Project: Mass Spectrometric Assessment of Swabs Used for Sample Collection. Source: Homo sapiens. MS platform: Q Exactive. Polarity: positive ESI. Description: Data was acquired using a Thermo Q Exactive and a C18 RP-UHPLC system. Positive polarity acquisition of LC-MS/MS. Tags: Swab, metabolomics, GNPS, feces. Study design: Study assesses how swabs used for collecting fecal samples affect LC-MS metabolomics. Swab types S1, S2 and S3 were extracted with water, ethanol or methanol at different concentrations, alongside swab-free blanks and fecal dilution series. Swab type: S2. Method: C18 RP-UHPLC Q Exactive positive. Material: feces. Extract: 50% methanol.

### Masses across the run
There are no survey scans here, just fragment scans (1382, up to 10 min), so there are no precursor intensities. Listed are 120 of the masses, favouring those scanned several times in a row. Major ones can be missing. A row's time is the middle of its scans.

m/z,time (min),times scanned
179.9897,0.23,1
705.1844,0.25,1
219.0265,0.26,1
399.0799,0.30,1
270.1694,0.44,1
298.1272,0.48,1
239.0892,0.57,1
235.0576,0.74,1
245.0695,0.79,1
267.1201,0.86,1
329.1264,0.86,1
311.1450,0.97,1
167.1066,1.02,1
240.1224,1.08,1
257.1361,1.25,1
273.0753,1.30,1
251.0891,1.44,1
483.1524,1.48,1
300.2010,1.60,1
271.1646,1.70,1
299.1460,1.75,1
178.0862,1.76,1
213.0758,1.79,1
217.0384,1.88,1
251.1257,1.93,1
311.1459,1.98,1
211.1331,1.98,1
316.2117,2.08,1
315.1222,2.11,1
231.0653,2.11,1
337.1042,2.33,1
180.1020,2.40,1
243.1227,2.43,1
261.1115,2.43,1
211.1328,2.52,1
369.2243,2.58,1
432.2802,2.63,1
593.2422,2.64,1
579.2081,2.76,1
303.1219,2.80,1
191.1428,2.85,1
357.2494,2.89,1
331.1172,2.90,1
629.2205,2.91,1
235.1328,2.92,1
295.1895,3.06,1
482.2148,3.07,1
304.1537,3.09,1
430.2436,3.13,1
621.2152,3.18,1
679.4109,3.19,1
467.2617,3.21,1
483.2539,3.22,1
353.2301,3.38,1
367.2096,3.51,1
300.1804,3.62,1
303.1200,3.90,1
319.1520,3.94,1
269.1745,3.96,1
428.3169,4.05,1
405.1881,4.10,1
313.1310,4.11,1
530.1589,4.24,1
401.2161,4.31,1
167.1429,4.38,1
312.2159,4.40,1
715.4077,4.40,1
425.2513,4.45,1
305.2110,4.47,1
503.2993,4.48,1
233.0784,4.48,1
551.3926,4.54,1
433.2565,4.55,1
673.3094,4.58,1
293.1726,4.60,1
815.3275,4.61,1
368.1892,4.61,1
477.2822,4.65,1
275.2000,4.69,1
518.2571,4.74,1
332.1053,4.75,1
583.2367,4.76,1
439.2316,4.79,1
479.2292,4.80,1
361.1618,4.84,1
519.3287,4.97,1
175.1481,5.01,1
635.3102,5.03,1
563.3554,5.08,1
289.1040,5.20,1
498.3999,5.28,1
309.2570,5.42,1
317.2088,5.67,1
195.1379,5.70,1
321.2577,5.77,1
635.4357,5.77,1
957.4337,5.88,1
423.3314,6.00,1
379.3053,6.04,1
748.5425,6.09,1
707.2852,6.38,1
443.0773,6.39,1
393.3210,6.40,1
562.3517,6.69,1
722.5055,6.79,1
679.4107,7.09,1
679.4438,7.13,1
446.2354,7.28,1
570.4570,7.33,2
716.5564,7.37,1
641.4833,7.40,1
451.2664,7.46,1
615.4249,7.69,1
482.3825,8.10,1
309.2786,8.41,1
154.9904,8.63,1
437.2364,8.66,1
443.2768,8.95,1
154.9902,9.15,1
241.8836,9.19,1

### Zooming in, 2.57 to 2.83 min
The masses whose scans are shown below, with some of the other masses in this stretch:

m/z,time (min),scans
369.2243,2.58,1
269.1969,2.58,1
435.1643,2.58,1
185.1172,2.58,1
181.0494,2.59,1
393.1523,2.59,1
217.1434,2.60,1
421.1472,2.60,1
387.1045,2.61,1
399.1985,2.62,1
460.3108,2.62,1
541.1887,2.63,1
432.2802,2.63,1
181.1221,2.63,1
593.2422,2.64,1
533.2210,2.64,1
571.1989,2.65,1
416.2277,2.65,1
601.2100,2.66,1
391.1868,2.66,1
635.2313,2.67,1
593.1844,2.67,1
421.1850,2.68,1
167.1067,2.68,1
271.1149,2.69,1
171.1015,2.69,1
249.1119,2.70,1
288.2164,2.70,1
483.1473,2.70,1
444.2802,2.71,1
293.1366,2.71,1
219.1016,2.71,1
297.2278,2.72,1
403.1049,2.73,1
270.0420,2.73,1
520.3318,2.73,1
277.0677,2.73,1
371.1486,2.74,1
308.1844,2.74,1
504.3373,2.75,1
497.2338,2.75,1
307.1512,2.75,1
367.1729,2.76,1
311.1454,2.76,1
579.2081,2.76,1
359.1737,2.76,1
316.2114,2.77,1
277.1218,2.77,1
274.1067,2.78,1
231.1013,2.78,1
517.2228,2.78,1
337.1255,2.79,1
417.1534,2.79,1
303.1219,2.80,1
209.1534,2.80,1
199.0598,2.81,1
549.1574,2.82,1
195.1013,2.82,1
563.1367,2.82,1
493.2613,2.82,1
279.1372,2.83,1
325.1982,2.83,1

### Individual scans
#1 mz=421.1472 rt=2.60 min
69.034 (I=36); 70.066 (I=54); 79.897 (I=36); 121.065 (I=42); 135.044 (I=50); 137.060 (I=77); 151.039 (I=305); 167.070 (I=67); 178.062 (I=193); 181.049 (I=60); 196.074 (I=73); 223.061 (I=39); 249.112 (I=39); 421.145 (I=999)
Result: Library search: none. No confident formula. Fragments with one fitting formula: 121.065 C8H9O+, 70.066 C4H8N+, 69.034 C4H5O+.

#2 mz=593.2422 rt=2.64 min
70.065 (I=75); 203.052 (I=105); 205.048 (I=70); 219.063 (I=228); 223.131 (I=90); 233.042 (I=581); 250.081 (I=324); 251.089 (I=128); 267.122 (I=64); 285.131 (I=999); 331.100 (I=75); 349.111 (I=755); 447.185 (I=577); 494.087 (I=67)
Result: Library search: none. No confident formula. Precursor loses C6H10O4 to 447.185. Fragments with one fitting formula: 70.065 C4H8N+.

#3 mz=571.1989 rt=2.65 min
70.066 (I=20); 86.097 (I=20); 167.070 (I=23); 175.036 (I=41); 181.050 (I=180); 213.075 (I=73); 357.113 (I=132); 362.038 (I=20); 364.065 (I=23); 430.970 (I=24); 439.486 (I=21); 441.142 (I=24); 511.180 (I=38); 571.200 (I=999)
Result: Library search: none. No confident formula. Precursor loses C2H4O2 to 511.180. Fragments with one fitting formula: 86.097 C5H12N+, 70.066 C4H8N+.

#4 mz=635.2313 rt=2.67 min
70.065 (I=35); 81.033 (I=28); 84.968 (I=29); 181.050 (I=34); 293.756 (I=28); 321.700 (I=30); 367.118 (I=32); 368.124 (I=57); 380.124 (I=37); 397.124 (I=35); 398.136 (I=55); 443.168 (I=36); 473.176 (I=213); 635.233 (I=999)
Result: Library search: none. No confident formula. Fragments with one fitting formula: 81.033 C5H5O+, 70.065 C4H8N+.

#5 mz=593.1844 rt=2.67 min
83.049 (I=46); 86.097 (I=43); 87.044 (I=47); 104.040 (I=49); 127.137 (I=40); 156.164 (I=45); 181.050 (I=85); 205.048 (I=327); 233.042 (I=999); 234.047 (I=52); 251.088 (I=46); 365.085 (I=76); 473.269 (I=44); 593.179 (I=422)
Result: Ion C26H34NaO14+, likely [M+Na]+ of C26H34O14; structure open.
Peak formulas, by exact mass: m/z 593.179 C26H34NaO14+ (precursor); m/z 365.085 C15H18NaO9+; m/z 233.042 C10H10NaO5+; m/z 205.048 C9H10NaO4+; m/z 181.050 C9H9O4+; m/z 87.044 C4H7O2+; m/z 83.049 C5H7O+

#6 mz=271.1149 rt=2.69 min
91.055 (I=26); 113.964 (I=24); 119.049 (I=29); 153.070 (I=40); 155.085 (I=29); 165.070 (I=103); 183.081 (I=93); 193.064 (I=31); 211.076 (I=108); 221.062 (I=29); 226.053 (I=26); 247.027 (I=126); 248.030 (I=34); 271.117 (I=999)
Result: Reads as calcium adduct ion (CaC11H23N2OS+).

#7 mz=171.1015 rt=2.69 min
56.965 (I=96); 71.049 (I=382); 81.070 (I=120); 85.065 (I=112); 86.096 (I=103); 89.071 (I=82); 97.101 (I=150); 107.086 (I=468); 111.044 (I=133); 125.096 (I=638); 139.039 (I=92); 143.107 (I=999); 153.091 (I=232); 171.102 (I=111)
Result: The ion is best explained as C9H15O3+.
Peak formulas, by exact mass: m/z 171.102 C9H15O3+ (precursor); m/z 153.091 C9H13O2+ loss of H2O; m/z 143.107 C8H15O2+ loss of CO; m/z 125.096 C8H13O+ loss of CH2O2; m/z 111.044 C6H7O2+ loss of C3H8O; m/z 107.086 C8H11+ loss of CH2O2 + H2O; m/z 97.101 C7H13+ loss of C2H2O3; m/z 85.065 C5H9O+ loss of C4H6O2; m/z 81.070 C6H9+ loss of C3H6O3; m/z 71.049 C4H7O+

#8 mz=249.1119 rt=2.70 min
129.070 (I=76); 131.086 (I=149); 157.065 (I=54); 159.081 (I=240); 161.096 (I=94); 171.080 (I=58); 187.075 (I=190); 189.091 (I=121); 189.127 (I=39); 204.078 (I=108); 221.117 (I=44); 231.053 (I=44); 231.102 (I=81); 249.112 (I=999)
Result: Composition C14H17O4+; not identified further.
Peak formulas, by exact mass: m/z 249.112 C14H17O4+ (precursor); m/z 231.102 C14H15O3+ loss of H2O; m/z 221.117 C13H17O3+ loss of CO; m/z 204.078 C12H12O3+•; m/z 189.091 C12H13O2+ loss of C2H4O2; m/z 187.075 C12H11O2+ loss of C2H6O2; m/z 171.080 C12H11O+ loss of C2H6O3; m/z 161.096 C11H13O+ loss of C3H4O3; m/z 159.081 C11H11O+ loss of C3H6O3; m/z 157.065 C11H9O+ loss of C3H8O3; m/z 131.086 C10H11+; m/z 129.070 C10H9+

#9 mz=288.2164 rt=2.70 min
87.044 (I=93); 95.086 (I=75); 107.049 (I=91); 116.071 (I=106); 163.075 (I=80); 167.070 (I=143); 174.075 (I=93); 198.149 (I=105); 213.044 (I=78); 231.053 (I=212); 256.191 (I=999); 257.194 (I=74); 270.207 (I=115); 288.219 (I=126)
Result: Composition C15H30NO4+; not identified further.
Peak formulas, by exact mass: m/z 288.219 C15H30NO4+ (precursor); m/z 270.207 C15H28NO3+ loss of H2O; m/z 256.191 C14H26NO3+ loss of CH4O; m/z 198.149 C11H20NO2+ loss of C4H10O2; m/z 174.075 C7H12NO4+; m/z 116.071 C5H10NO2+; m/z 107.049 C7H7O+; m/z 95.086 C7H11+; m/z 87.044 C4H7O2+

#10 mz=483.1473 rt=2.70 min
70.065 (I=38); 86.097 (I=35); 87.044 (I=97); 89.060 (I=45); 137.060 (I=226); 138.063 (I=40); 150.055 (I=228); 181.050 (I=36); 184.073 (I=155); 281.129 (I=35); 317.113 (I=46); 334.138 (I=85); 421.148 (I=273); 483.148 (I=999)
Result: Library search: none. No confident formula. Fragments with one fitting formula: 89.060 C4H9O2+, 87.044 C4H7O2+, 86.097 C5H12N+, 70.065 C4H8N+.

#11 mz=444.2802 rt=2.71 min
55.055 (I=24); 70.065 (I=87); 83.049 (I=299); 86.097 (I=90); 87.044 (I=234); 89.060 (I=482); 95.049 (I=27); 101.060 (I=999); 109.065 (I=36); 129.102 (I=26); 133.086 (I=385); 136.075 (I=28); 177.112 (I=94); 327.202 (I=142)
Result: Ion C19H42NO10+, likely [M+NH4]+ of C19H38O10; structure open.
Peak formulas, by exact mass: m/z 327.202 C14H31O8+; m/z 177.112 C8H17O4+; m/z 133.086 C6H13O3+; m/z 101.060 C5H9O2+; m/z 89.060 C4H9O2+; m/z 87.044 C4H7O2+; m/z 83.049 C5H7O+

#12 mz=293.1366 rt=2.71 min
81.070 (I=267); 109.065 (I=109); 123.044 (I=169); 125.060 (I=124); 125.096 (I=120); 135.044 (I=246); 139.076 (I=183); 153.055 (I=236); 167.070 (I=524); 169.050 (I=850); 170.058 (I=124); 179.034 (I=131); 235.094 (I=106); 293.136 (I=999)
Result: Best ion formula, uncertain: C14H22NaO5+. Another ion of the same compound would help confirm this.
Peak formulas, by exact mass: m/z 293.136 C14H22NaO5+ (precursor); m/z 235.094 C11H16NaO4+ loss of C3H6O; m/z 170.058 C8H10O4+•; m/z 169.050 C8H9O4+; m/z 167.070 C9H11O3+; m/z 153.055 C8H9O3+; m/z 139.076 C8H11O2+; m/z 135.044 C8H7O2+; m/z 125.096 C8H13O+; m/z 125.060 C7H9O2+; m/z 123.044 C7H7O2+; m/z 109.065 C7H9O+; m/z 81.070 C6H9+

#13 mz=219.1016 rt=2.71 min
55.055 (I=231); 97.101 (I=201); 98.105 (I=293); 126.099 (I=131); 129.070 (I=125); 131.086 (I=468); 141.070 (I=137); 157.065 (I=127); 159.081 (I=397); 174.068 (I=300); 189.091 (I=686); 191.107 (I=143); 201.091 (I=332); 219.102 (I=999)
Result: Composition C13H15O3+; not identified further.
Peak formulas, by exact mass: m/z 219.102 C13H15O3+ (precursor); m/z 201.091 C13H13O2+ loss of H2O; m/z 191.107 C12H15O2+ loss of CO; m/z 189.091 C12H13O2+ loss of CH2O; m/z 174.068 C11H10O2+•; m/z 159.081 C11H11O+ loss of C2H4O2; m/z 157.065 C11H9O+ loss of C2H6O2; m/z 141.070 C11H9+ loss of C2H6O3; m/z 131.086 C10H11+ loss of C3H4O3; m/z 129.070 C10H9+ loss of C3H6O3; m/z 55.055 C4H7+

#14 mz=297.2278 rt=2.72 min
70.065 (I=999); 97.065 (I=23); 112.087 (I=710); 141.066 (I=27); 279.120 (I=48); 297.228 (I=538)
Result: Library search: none. Candidate ion formulas, none certain: C15H29N4O2+ 0.70. If right, neutral C15H28N4O2, [M+H]+. Assuming C15H29N4O2+: assigned product ions: 112.087 C5H10N3+, 70.065 C4H8N+.

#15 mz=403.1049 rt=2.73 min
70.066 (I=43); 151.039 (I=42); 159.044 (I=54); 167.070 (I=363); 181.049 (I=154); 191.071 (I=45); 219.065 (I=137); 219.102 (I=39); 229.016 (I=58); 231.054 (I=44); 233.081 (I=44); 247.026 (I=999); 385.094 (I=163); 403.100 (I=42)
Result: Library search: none. Candidate ion formulas, none certain: C20H20ClN2O5+ 0.60; C17H23O9S+ 0.31. If right, neutral C20H19ClN2O5, [M+H]+. Assuming C20H20ClN2O5+: assigned product ions: 385.094 C20H18ClN2O4+, 247.026 C12H8ClN2O2+, 233.081 C13H13O4+, 231.054 C9H12ClN2O3+, 229.016 C12H6ClN2O+, 219.065 C12H11O4+, 191.071 C11H11O3+, 181.049 C9H9O4+, 167.070 C9H11O3+, 159.044 C10H7O2+, 151.039 C8H7O3+, 70.066 C4H8N+. Precursor loses H2O to 385.094.

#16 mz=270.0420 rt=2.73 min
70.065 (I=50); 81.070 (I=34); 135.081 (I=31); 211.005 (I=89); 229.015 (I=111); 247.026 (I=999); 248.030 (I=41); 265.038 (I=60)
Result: Likely metal adduct ion.

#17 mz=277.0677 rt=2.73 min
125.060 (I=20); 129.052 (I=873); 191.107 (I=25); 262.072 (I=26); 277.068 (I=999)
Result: Tentatively 2-[2-(2-hydroxyethoxy)ethoxycarbonyl]benzoic acid, O=C(O)c1ccccc1C(=O)OCCOCCO (C12H14O6, [M+Na]+).
Possible structures for C12H14O6 [M+Na]+ (probability): 2-[2-(2-hydroxyethoxy)ethoxycarbonyl]benzoic acid, O=C(O)c1ccccc1C(=O)OCCOCCO 54%; none of these 46%
Peak formulas, by exact mass: m/z 277.068 C12H14NaO6+ (precursor); m/z 129.052 C4H10NaO3+

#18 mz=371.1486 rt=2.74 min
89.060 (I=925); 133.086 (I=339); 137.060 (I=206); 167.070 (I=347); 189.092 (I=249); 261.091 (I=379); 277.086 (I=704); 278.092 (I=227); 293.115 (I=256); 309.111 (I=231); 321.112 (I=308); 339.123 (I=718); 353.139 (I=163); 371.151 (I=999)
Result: Level 4: C21H23O6+.
Peak formulas, by exact mass: m/z 371.151 C21H23O6+ (precursor); m/z 353.139 C21H21O5+ loss of H2O; m/z 339.123 C20H19O5+ loss of CH4O; m/z 321.112 C20H17O4+; m/z 309.111 C19H17O4+ loss of C2H6O2; m/z 277.086 C18H13O3+; m/z 261.091 C18H13O2+; m/z 189.092 C12H13O2+; m/z 167.070 C9H11O3+; m/z 137.060 C8H9O2+

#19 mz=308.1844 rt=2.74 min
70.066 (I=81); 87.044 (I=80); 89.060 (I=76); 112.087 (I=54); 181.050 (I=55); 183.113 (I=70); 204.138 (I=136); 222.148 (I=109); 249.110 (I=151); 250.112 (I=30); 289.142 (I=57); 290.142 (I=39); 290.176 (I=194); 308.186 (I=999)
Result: Best ion formula, uncertain: C17H26NO4+. This scan alone may not settle the call.
Peak formulas, by exact mass: m/z 308.186 C17H26NO4+ (precursor); m/z 290.176 C17H24NO3+ loss of H2O; m/z 222.148 C13H20NO2+ loss of C4H6O2; m/z 204.138 C13H18NO+; m/z 181.050 C9H9O4+; m/z 87.044 C4H7O2+; m/z 70.066 C4H8N+

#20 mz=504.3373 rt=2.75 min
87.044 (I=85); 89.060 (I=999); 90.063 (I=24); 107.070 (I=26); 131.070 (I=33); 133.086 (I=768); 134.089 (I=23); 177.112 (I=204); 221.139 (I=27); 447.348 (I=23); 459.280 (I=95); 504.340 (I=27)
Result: Tentatively CCOCCOCCOCCOCCOCCOCCOCCOCCOCCOCCO (C22H46O11, [M+NH4]+). Class: Organooxygen compounds.
Possible structures for C22H46O11 [M+NH4]+ (probability): CCOCCOCCOCCOCCOCCOCCOCCOCCOCCOCCO 64%; OCCOCCOCCOCCOCCCCOCCOCCOCCOCCOCCO 3%; none of these 33%
Peak formulas, by exact mass: m/z 504.340 C22H50NO11+ (precursor); m/z 459.280 C20H43O11+ loss of C2H7N; m/z 177.112 C8H17O4+; m/z 133.086 C6H13O3+; m/z 89.060 C4H9O2+; m/z 87.044 C4H7O2+

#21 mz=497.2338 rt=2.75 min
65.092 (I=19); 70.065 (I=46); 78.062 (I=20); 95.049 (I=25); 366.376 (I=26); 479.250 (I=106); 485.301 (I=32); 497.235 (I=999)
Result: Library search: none. No confident formula. Fragments with one fitting formula: 95.049 C6H7O+, 70.065 C4H8N+.

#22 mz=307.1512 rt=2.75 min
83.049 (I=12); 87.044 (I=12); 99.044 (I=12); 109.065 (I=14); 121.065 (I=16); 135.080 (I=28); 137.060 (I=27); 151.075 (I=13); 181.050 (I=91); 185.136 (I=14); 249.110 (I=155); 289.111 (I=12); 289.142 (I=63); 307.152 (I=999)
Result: Ion C15H24NaO5+, likely [M+Na]+ of C15H24O5; structure open.
Peak formulas, by exact mass: m/z 307.152 C15H24NaO5+ (precursor); m/z 289.142 C15H22NaO4+ loss of H2O; m/z 249.110 C12H18NaO4+ loss of C3H6O; m/z 181.050 C9H9O4+; m/z 151.075 C9H11O2+; m/z 137.060 C8H9O2+; m/z 135.080 C9H11O+; m/z 121.065 C8H9O+; m/z 109.065 C7H9O+; m/z 99.044 C5H7O2+; m/z 87.044 C4H7O2+; m/z 83.049 C5H7O+

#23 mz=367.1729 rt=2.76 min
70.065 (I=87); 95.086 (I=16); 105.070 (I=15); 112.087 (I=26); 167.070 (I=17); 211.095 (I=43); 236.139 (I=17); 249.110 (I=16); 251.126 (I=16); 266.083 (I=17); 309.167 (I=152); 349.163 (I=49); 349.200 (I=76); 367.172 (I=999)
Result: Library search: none. No confident formula. Precursor loses H2O to 349.163. Fragments with one fitting formula: 112.087 C5H10N3+, 105.070 C8H9+, 95.086 C7H11+, 70.065 C4H8N+.

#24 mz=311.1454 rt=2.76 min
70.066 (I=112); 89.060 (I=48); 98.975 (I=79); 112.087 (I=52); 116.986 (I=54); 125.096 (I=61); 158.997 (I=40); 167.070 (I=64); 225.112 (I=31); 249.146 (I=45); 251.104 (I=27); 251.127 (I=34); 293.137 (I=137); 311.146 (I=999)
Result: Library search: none. No confident formula. Fragments with one fitting formula: 125.096 C8H13O+, 112.087 C5H10N3+, 89.060 C4H9O2+, 70.066 C4H8N+.

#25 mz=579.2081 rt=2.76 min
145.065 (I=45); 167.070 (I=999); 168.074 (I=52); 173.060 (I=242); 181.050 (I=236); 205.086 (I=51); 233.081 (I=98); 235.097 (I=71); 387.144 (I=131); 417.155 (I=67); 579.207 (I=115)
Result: Composition C28H35O13+; not identified further. Class: Lignan glycosides.
Possible structures for C28H36O14 [M+H-H2O]+ (probability): COc1cc(C2OCC3(OC4OC(CO)C(O)C(O)C4O)C(c4cc(OC)c(O)c(OC)c4)OCC23)cc(OC)c1O 15%; none of these 85%
Peak formulas, by exact mass: m/z 579.207 C28H35O13+ (precursor); m/z 417.155 C22H25O8+; m/z 387.144 C21H23O7+; m/z 235.097 C13H15O4+; m/z 233.081 C13H13O4+; m/z 205.086 C12H13O3+; m/z 181.050 C9H9O4+; m/z 173.060 C11H9O2+; m/z 167.070 C9H11O3+; m/z 145.065 C10H9O+

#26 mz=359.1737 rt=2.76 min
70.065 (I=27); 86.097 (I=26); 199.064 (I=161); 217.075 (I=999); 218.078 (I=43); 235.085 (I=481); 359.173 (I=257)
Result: Likely metal adduct ion.

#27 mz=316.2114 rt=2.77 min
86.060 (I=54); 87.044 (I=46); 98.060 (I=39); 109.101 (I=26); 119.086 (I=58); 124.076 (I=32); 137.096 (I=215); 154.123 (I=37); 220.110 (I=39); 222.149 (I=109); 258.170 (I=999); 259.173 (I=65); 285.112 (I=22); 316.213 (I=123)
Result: Best ion formula, uncertain: C16H30NO5+.
Peak formulas, by exact mass: m/z 316.213 C16H30NO5+ (precursor); m/z 258.170 C13H24NO4+ loss of C3H6O; m/z 222.149 C13H20NO2+; m/z 137.096 C9H13O+; m/z 119.086 C9H11+; m/z 87.044 C4H7O2+; m/z 86.060 C4H8NO+

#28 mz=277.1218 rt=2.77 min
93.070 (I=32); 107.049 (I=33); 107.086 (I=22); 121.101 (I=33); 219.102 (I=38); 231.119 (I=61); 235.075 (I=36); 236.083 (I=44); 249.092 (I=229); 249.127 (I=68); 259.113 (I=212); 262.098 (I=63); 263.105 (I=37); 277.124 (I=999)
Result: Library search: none. No confident formula. Precursor loses CO to 249.127, C2H4 to 249.092, C3H6 to 235.075. Fragments with one fitting formula: 121.101 C9H13+, 107.086 C8H11+, 107.049 C7H7O+, 93.070 C7H9+.

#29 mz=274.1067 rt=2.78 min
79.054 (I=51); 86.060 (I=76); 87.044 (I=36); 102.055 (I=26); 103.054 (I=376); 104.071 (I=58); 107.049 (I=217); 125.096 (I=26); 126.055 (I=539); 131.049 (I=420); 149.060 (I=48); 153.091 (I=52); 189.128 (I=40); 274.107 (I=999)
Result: Best ion formula, uncertain: C15H16NO4+. This scan alone may not settle the call.
Peak formulas, by exact mass: m/z 274.107 C15H16NO4+ (precursor); m/z 153.091 C9H13O2+; m/z 149.060 C9H9O2+; m/z 131.049 C9H7O+; m/z 126.055 C6H8NO2+; m/z 107.049 C7H7O+; m/z 104.071 C4H10NO2+; m/z 103.054 C8H7+; m/z 102.055 C4H8NO2+; m/z 87.044 C4H7O2+; m/z 86.060 C4H8NO+; m/z 79.054 C6H7+

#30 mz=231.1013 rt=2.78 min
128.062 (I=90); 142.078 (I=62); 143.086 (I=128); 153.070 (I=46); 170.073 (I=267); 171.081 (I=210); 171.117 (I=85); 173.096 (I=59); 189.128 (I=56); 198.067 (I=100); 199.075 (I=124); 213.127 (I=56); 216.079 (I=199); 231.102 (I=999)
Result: Composition C14H15O3+; not identified further.
Peak formulas, by exact mass: m/z 231.102 C14H15O3+ (precursor); m/z 216.079 C13H12O3+•; m/z 199.075 C13H11O2+ loss of CH4O; m/z 198.067 C13H10O2+•; m/z 173.096 C12H13O+ loss of C2H2O2; m/z 171.081 C12H11O+ loss of C2H4O2; m/z 170.073 C12H10O+•; m/z 153.070 C12H9+ loss of C2H6O3; m/z 143.086 C11H11+ loss of C3H4O3; m/z 142.078 C11H10+•; m/z 128.062 C10H8+•

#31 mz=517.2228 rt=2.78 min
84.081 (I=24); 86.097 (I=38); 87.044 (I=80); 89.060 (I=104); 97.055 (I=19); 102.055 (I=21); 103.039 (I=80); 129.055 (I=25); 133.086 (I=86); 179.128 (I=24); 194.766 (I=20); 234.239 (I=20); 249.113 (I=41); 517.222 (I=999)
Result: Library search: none. Candidate ion formulas, none certain: C19H37N2O14+ 0.79. If right, neutral C19H36N2O14, [M+H]+. Assuming C19H37N2O14+: assigned product ions: 249.113 C14H17O4+, 179.128 C8H19O4+, 133.086 C6H13O3+, 129.055 C6H9O3+, 103.039 C4H7O3+, 102.055 C4H8NO2+, 89.060 C4H9O2+, 87.044 C4H7O2+, 86.097 C5H12N+, 84.081 C5H10N+.

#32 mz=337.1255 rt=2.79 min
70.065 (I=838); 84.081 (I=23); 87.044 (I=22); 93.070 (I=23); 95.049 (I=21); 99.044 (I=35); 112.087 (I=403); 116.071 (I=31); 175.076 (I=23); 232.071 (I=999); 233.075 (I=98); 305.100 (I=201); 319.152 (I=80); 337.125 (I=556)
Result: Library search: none. Candidate ion formulas, none certain: C13H17N6O5+ 0.41. Precursor loses CH4O to 305.100. Fragments with one fitting formula: 112.087 C5H10N3+, 70.065 C4H8N+.

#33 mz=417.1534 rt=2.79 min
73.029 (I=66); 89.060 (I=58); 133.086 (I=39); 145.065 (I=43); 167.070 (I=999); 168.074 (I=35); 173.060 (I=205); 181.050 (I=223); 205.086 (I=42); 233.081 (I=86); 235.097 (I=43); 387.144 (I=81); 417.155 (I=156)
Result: Composition C22H25O8+; not identified further.
Possible structures for C22H26O9 [M+H-H2O]+ (probability): Ciwujiatone, COc1cc(C(=O)C2COC(c3cc(OC)c(O)c(OC)c3)C2CO)cc(OC)c1O 20%; none of these 80%
Peak formulas, by exact mass: m/z 417.155 C22H25O8+ (precursor); m/z 387.144 C21H23O7+ loss of CH2O; m/z 235.097 C13H15O4+; m/z 233.081 C13H13O4+; m/z 205.086 C12H13O3+; m/z 181.050 C9H9O4+; m/z 173.060 C11H9O2+; m/z 167.070 C9H11O3+; m/z 145.065 C10H9O+; m/z 89.060 C4H9O2+; m/z 73.029 C3H5O2+

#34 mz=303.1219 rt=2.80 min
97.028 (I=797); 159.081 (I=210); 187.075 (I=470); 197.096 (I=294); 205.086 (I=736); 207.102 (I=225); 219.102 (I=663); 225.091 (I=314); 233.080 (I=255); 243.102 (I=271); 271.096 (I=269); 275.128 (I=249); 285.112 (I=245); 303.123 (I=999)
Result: Level 4: C17H19O5+.
Peak formulas, by exact mass: m/z 303.123 C17H19O5+ (precursor); m/z 285.112 C17H17O4+ loss of H2O; m/z 275.128 C16H19O4+ loss of CO; m/z 271.096 C16H15O4+ loss of CH4O; m/z 243.102 C15H15O3+ loss of C2H4O2; m/z 233.080 C13H13O4+ loss of C4H6O; m/z 225.091 C15H13O2+ loss of C2H6O3; m/z 219.102 C13H15O3+ loss of C4H4O2; m/z 207.102 C12H15O3+ loss of C5H4O2; m/z 205.086 C12H13O3+ loss of C5H6O2; m/z 197.096 C14H13O+; m/z 187.075 C12H11O2+; m/z 159.081 C11H11O+; m/z 97.028 C5H5O2+

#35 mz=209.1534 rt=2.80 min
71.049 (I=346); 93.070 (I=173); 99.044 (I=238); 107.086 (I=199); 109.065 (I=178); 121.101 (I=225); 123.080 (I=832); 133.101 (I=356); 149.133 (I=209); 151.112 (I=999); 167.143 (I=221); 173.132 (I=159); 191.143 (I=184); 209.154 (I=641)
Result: Composition C13H21O2+; not identified further.
Peak formulas, by exact mass: m/z 209.154 C13H21O2+ (precursor); m/z 191.143 C13H19O+ loss of H2O; m/z 173.132 C13H17+ loss of 2 H2O; m/z 167.143 C11H19O+ loss of C2H2O; m/z 151.112 C10H15O+ loss of C3H6O; m/z 149.133 C11H17+ loss of C2H4O2; m/z 133.101 C10H13+ loss of C3H8O2; m/z 123.080 C8H11O+ loss of C5H10O; m/z 121.101 C9H13+ loss of C4H8O2; m/z 109.065 C7H9O+; m/z 107.086 C8H11+; m/z 99.044 C5H7O2+; m/z 93.070 C7H9+; m/z 71.049 C4H7O+

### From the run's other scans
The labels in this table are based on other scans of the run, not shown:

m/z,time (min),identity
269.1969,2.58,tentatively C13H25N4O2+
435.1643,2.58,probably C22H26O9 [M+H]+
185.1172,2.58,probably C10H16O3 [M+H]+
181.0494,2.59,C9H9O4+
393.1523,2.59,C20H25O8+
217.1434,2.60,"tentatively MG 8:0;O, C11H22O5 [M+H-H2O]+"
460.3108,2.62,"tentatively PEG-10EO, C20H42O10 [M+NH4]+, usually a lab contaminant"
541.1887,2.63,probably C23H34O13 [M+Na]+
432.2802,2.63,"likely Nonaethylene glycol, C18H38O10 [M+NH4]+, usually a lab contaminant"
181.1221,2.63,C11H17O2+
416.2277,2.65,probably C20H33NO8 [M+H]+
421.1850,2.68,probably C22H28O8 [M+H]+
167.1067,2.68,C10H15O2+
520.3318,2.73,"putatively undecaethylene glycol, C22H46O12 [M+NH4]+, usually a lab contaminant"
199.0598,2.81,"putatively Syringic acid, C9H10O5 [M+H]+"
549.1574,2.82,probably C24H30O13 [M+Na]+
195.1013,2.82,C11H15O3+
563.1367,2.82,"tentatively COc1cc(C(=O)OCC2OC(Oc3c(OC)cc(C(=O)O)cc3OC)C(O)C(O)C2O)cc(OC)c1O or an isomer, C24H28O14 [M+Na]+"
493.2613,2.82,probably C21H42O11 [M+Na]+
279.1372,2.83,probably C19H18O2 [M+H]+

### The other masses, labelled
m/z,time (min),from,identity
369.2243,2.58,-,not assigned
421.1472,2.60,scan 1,not assigned
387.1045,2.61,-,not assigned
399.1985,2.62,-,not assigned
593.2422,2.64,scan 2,not assigned
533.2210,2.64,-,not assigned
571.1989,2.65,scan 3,not assigned
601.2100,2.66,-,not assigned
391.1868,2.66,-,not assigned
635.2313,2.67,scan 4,not assigned
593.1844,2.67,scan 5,probably C26H34O14 [M+Na]+
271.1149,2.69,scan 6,probably a calcium adduct ion
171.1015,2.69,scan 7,C9H15O3+
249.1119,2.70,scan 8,C14H17O4+
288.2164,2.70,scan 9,C15H30NO4+
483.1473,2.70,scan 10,not assigned
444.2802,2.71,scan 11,probably C19H38O10 [M+NH4]+
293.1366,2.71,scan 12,tentatively C14H22NaO5+
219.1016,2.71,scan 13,C13H15O3+
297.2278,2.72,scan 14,not assigned
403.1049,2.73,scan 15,not assigned
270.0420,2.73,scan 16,probably a metal adduct ion
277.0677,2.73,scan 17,"tentatively 2-[2-(2-hydroxyethoxy)ethoxycarbonyl]benzoic acid, C12H14O6 [M+Na]+, usually a lab contaminant"
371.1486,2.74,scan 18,C21H23O6+
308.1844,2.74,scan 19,tentatively C17H26NO4+
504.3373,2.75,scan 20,"tentatively CCOCCOCCOCCOCCOCCOCCOCCOCCOCCOCCO, C22H46O11 [M+NH4]+, usually a lab contaminant"
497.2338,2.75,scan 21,not assigned
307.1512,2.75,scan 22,probably C15H24O5 [M+Na]+
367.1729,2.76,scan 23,not assigned
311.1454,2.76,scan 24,not assigned
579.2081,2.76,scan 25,C28H35O13+
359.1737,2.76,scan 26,probably a metal adduct ion
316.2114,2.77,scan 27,tentatively C16H30NO5+
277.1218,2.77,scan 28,not assigned
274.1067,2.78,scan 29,tentatively C15H16NO4+
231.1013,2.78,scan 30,C14H15O3+
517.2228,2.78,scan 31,not assigned
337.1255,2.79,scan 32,not assigned
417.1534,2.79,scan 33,C22H25O8+
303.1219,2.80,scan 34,C17H19O5+
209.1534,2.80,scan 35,C13H21O2+
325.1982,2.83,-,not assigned